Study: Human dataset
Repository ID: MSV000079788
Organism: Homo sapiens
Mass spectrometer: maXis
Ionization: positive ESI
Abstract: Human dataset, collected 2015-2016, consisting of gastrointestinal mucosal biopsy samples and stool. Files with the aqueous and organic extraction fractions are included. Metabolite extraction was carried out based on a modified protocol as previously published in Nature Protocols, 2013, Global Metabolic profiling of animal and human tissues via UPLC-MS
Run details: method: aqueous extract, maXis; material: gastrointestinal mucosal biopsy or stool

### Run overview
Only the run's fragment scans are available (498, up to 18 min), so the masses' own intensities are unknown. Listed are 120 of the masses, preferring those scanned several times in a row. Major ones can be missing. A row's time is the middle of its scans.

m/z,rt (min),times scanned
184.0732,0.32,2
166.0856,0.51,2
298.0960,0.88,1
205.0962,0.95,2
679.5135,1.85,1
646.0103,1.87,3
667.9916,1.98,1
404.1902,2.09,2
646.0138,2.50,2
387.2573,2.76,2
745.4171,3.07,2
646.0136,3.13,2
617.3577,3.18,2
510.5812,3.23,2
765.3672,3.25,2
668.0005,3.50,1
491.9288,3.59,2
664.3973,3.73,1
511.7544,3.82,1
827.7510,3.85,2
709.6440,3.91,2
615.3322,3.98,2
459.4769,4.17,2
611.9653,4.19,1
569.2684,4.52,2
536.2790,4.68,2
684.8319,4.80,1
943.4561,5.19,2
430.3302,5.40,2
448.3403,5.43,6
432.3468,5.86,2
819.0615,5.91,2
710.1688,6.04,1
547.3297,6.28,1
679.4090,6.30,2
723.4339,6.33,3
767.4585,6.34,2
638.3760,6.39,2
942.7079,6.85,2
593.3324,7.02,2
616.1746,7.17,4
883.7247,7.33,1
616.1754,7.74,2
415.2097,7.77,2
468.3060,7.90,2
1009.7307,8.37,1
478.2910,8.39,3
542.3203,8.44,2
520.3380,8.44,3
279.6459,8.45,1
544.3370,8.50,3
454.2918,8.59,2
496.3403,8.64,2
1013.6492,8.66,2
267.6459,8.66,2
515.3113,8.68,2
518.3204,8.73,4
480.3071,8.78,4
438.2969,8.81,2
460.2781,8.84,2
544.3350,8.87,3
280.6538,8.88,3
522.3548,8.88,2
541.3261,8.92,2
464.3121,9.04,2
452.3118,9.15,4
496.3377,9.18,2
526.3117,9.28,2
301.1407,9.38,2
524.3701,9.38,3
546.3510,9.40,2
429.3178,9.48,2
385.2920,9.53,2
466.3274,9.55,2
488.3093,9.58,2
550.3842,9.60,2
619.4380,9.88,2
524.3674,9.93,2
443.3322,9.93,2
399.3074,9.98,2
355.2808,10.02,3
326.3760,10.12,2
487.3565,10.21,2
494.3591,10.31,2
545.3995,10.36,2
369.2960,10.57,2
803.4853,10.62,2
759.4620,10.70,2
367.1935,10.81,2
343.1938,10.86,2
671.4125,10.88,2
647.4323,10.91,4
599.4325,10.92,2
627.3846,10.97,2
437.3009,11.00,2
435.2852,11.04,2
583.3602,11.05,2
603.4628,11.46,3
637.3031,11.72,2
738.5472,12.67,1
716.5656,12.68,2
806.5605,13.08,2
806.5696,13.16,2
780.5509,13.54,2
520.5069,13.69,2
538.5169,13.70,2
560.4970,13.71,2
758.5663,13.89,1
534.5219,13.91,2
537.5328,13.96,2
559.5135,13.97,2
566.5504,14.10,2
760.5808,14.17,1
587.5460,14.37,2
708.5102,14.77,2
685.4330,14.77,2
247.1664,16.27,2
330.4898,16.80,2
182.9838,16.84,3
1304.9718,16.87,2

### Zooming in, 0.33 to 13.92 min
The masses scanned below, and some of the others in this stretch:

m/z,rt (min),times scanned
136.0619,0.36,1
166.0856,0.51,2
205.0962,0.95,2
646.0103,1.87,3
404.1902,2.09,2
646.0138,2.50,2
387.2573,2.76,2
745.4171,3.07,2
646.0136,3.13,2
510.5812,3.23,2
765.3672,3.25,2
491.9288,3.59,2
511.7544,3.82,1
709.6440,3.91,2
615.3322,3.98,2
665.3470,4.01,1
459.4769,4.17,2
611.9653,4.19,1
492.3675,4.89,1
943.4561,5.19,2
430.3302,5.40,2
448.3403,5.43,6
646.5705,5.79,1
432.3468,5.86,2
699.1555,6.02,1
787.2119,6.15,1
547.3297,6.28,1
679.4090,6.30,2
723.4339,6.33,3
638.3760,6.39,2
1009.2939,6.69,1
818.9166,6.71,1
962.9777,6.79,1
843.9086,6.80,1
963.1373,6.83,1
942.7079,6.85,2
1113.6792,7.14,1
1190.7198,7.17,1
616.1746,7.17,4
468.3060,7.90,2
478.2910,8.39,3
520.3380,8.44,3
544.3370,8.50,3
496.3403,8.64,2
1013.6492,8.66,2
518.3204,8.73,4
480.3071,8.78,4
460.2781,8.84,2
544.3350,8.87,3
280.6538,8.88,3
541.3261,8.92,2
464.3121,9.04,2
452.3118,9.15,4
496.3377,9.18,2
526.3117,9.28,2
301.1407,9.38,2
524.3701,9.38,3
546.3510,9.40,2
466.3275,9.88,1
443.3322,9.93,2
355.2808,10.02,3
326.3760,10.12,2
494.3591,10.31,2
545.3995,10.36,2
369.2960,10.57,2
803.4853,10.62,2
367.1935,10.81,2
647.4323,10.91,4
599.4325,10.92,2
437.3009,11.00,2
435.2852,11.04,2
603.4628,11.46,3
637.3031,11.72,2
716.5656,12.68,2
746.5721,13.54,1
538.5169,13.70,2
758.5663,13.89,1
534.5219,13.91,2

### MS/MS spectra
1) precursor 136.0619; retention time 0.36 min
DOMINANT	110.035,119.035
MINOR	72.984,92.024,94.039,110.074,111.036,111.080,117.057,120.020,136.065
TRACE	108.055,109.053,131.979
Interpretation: The ion is C5H6N5+. A better scan would help confirm this.
Peak formulas, by exact mass:
  92.024: C4H2N3+ (loss of CH4N2)
  94.039: C4H4N3+ (loss of CH2N2)
  119.035: C5H3N4+ (loss of NH3)

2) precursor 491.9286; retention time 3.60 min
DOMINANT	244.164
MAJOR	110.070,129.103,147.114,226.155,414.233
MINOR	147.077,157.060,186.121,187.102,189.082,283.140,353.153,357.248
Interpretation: Small ions: 129.103 C6H13N2O+.

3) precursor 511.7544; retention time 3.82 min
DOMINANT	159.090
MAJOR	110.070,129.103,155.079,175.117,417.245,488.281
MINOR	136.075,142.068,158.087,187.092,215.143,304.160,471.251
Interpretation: Small ions: 129.103 C6H13N2O+.

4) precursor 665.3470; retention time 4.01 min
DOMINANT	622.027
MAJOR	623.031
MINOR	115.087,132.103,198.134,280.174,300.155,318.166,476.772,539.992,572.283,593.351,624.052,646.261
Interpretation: The ion is C31H49N6O10+. A better scan would help confirm this. Much of the strong signal is not assigned to this ion.

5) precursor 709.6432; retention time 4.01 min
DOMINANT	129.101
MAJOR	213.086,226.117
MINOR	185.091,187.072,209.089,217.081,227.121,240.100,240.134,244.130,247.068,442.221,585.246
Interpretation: Not annotated.

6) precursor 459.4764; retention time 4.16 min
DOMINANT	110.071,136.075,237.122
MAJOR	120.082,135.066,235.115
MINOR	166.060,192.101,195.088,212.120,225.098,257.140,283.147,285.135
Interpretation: Small ions: 120.082 C8H10N+.

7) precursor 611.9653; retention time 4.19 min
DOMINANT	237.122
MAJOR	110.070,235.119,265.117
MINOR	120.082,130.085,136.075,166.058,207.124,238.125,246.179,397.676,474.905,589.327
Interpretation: Small ions: 120.082 C8H10N+.

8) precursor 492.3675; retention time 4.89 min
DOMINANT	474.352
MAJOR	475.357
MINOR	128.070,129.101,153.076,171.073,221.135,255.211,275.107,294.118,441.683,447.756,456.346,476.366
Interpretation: Tentative composition C29H50NO5+.

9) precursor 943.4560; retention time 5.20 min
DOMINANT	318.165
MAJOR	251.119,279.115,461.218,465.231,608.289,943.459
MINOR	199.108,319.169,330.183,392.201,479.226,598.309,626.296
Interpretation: Tentative composition C45H67N8O12S+.

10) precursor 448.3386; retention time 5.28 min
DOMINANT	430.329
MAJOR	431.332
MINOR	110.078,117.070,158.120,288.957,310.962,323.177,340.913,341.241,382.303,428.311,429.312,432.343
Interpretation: The ion is C27H46NO4+. Likely class: Steroids and steroid derivatives. A better scan would help confirm this.
Peak formulas, by exact mass:
  117.070: C9H9+
  430.329: C27H44NO3+ (loss of H2O)

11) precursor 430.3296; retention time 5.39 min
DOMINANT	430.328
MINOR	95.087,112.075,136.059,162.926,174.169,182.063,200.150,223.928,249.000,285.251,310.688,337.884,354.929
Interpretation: Tentative composition C27H44NO3+. A better scan would help confirm this.

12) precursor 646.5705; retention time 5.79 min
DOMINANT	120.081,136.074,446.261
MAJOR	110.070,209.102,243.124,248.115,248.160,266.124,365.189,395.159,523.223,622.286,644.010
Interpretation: Small ions: 120.081 C8H10N+.

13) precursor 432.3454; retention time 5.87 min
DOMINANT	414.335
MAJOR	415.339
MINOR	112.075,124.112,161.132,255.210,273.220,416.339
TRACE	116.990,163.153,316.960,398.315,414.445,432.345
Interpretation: [M+H]+ of C27H45NO3; a weak lead is CC1CNC2C(C)C3C(CC4C5CCC6CC(O)CCC6(C)C5CCC43C)OC2(O)C1 or something close to it. Likely class: Steroids and steroid derivatives.
Ranked candidates for C27H45NO3 [M+H]+:
  CC1CNC2C(C)C3C(CC4C5CCC6CC(O)CCC6(C)C5CCC43C)OC2(O)C1, p=0.32
  CC1CNC2(CC1O)OC1CC3C4CCC5CC(O)CCC5(C)C4CCC3(C)C1C2C, p=0.06
  Peimine, CC1CCC2N(C1)CC1C3CC4C(CC(O)C5CC(O)CCC54C)C3CCC1C2(C)O, p=0.03
  something else, p=0.59
Peak formulas, by exact mass:
  112.075: C6H10NO+
  124.112: C8H14N+
  161.132: C12H17+
  255.210: C19H27+ (loss of C8H19NO3)
  273.220: C19H29O+ (loss of C8H17NO2)
  414.335: C27H44NO2+ (loss of H2O)
  432.345: C27H46NO3+ precursor

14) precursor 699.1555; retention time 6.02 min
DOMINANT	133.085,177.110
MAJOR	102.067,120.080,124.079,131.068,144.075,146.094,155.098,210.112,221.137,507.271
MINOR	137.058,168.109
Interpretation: Small ions: 144.075 C5H10N3O2+, 120.080 C8H10N+.

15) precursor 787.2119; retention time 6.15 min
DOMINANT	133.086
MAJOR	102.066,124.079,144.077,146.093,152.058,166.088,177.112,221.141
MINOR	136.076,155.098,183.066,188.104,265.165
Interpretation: Small ions: 136.076 C8H10NO+.

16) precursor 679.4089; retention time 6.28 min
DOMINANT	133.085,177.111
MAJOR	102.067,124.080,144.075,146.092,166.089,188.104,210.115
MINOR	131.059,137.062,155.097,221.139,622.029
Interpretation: Tentative composition C30H63O16+. A better scan would help confirm this.

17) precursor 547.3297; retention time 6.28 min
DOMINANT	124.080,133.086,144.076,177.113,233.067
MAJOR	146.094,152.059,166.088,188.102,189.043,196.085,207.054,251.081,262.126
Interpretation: Tentative composition C24H51O13+. A better scan would help confirm this. Much of the strong signal is not assigned to this ion.

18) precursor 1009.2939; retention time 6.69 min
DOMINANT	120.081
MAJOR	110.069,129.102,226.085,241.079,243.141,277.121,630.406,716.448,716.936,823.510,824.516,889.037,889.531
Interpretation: Small ions: 120.081 C8H10N+.

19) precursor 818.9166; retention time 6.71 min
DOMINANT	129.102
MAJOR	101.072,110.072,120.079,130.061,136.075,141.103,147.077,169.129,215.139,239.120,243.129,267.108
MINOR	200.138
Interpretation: Small ions: 141.103 C7H13N2O+, 101.072 C4H9N2O+.

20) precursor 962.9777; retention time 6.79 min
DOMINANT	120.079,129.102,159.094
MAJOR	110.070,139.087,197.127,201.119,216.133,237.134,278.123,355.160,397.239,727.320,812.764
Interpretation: Small ions: 139.087 C7H11N2O+.

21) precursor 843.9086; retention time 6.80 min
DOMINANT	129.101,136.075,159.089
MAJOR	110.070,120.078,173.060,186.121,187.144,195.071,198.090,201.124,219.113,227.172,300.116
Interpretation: Unknown.

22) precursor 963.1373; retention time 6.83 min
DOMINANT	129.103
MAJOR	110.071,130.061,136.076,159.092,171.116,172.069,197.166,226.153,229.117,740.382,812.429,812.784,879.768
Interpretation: Small ions: 129.103 C6H13N2O+.

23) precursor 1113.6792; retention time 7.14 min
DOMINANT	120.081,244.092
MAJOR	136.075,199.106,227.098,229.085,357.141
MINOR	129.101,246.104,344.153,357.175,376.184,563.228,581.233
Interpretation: Small ions: 120.081 C8H10N+.

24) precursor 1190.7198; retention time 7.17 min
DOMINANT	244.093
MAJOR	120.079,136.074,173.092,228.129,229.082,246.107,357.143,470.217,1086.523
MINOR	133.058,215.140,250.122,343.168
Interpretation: No annotation.

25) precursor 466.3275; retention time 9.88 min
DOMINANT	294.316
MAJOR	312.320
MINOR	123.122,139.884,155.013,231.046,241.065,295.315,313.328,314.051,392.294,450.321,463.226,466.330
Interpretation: A weak lead: LPE O-18:1, C23H48NO6P, [M+H]+.

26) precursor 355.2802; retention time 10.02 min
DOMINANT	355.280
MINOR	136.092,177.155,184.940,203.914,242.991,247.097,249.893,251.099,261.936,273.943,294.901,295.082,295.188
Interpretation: Tentative composition C21H39O4+. A better scan would help confirm this.

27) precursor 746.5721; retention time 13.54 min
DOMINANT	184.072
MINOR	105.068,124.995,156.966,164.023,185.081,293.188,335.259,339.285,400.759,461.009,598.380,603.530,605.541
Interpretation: C41H81NO8P+; most likely C41H80NO8P as [M+H]+. No structure assigned. Likely class: Glycerophospholipids.
Peak formulas, by exact mass:
  105.068: C8H9+
  184.072: C5H15NO4P+
  185.081: C9H13O4+
  335.259: C21H35O3+
  603.530: C39H71O4+

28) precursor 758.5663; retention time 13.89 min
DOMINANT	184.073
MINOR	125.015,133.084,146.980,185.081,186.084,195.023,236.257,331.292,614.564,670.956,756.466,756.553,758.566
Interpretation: Likely the lipid PC 34:2 (C42H80NO8P, [M+H]+).
Peak formulas, by exact mass:
  184.073: C5H15NO4P+
  185.081: C9H13O4+
  614.564: C37H77NO3P+ (loss of C5H4O5)
  758.566: C42H81NO8P+ precursor

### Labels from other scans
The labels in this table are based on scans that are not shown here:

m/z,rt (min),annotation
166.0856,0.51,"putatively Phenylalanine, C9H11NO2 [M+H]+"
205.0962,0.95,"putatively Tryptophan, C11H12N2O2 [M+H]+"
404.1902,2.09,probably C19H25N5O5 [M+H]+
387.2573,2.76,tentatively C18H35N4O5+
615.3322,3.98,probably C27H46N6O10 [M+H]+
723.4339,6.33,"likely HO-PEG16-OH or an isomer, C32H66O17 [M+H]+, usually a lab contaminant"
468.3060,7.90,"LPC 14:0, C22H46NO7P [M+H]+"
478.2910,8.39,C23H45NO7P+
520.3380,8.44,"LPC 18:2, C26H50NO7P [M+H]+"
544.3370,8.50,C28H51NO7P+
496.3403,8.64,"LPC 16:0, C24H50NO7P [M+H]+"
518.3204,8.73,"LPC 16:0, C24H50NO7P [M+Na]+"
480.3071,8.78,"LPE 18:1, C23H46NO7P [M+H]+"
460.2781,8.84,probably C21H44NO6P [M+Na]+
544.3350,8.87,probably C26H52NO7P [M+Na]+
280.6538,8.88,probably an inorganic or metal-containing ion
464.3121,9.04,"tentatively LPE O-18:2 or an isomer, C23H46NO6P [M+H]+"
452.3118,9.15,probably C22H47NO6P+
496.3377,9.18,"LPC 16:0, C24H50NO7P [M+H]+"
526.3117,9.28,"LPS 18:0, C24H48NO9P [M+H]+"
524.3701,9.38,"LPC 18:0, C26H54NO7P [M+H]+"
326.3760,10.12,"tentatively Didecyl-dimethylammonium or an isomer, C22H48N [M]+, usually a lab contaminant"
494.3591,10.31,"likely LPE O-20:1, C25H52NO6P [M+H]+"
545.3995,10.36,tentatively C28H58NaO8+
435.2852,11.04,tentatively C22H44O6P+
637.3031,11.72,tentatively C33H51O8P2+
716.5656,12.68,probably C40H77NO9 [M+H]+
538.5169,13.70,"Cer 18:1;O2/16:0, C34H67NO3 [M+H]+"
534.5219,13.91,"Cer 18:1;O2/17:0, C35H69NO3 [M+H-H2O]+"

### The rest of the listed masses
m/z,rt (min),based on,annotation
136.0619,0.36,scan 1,probably C5H6N5+
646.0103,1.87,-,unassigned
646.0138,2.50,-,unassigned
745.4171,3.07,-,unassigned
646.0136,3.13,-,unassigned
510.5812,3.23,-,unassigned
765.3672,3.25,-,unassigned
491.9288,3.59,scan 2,unassigned
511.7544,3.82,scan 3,unassigned
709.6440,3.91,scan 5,unassigned
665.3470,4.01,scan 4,probably C31H49N6O10+ (the spectrum may be mixed)
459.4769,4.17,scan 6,unassigned
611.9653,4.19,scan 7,unassigned
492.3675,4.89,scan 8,tentatively C29H50NO5+
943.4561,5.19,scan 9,tentatively C45H67N8O12S+
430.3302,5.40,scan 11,tentatively C27H44NO3+
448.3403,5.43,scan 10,probably C27H46NO4+
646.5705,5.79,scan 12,unassigned
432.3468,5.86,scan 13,"tentatively CC1CNC2C(C)C3C(CC4C5CCC6CC(O)CCC6(C)C5CCC43C)OC2(O)C1 or an isomer, C27H45NO3 [M+H]+"
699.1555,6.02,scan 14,unassigned
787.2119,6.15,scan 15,unassigned
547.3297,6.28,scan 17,tentatively C24H51O13+ (the spectrum may be mixed)
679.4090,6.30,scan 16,tentatively C30H63O16+
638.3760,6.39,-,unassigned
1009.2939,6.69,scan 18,unassigned
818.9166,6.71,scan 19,unassigned
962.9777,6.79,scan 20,unassigned
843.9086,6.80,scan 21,unassigned
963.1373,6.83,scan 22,unassigned
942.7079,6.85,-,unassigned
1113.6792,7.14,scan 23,unassigned
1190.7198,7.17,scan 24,unassigned
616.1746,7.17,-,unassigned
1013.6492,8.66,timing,probably [2M+Na]+ of the molecule that gives 496.3403 (LPC 16:0)
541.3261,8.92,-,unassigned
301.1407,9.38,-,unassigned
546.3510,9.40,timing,probably [M+Na]+ of the molecule that gives 524.3701 (LPC 18:0)
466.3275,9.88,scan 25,"tentatively LPE O-18:1, C23H48NO6P [M+H]+"
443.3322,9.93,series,"likely an ethoxylated polymer, one of a series 44.026 Da apart in neutral mass"
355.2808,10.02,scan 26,"tentatively C21H39O4+, in a PEG-type series, so probably a contaminant"
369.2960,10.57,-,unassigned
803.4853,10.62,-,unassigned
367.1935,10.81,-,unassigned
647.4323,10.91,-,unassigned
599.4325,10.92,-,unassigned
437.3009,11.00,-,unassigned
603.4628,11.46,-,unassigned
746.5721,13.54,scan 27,probably C41H80NO8P [M+H]+
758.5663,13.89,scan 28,"likely PC 34:2, C42H80NO8P [M+H]+"

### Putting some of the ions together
- At 8.64 min, 2 masses probably come from one molecule, LPC 16:0 (C24H50NO7P): 496.3403 [M+H]+ and 1013.6492 [2M+Na]+.
- At 9.38 min, 2 masses probably come from one molecule, LPC 18:0 (C26H54NO7P): 524.3701 [M+H]+ and 546.3510 [M+Na]+.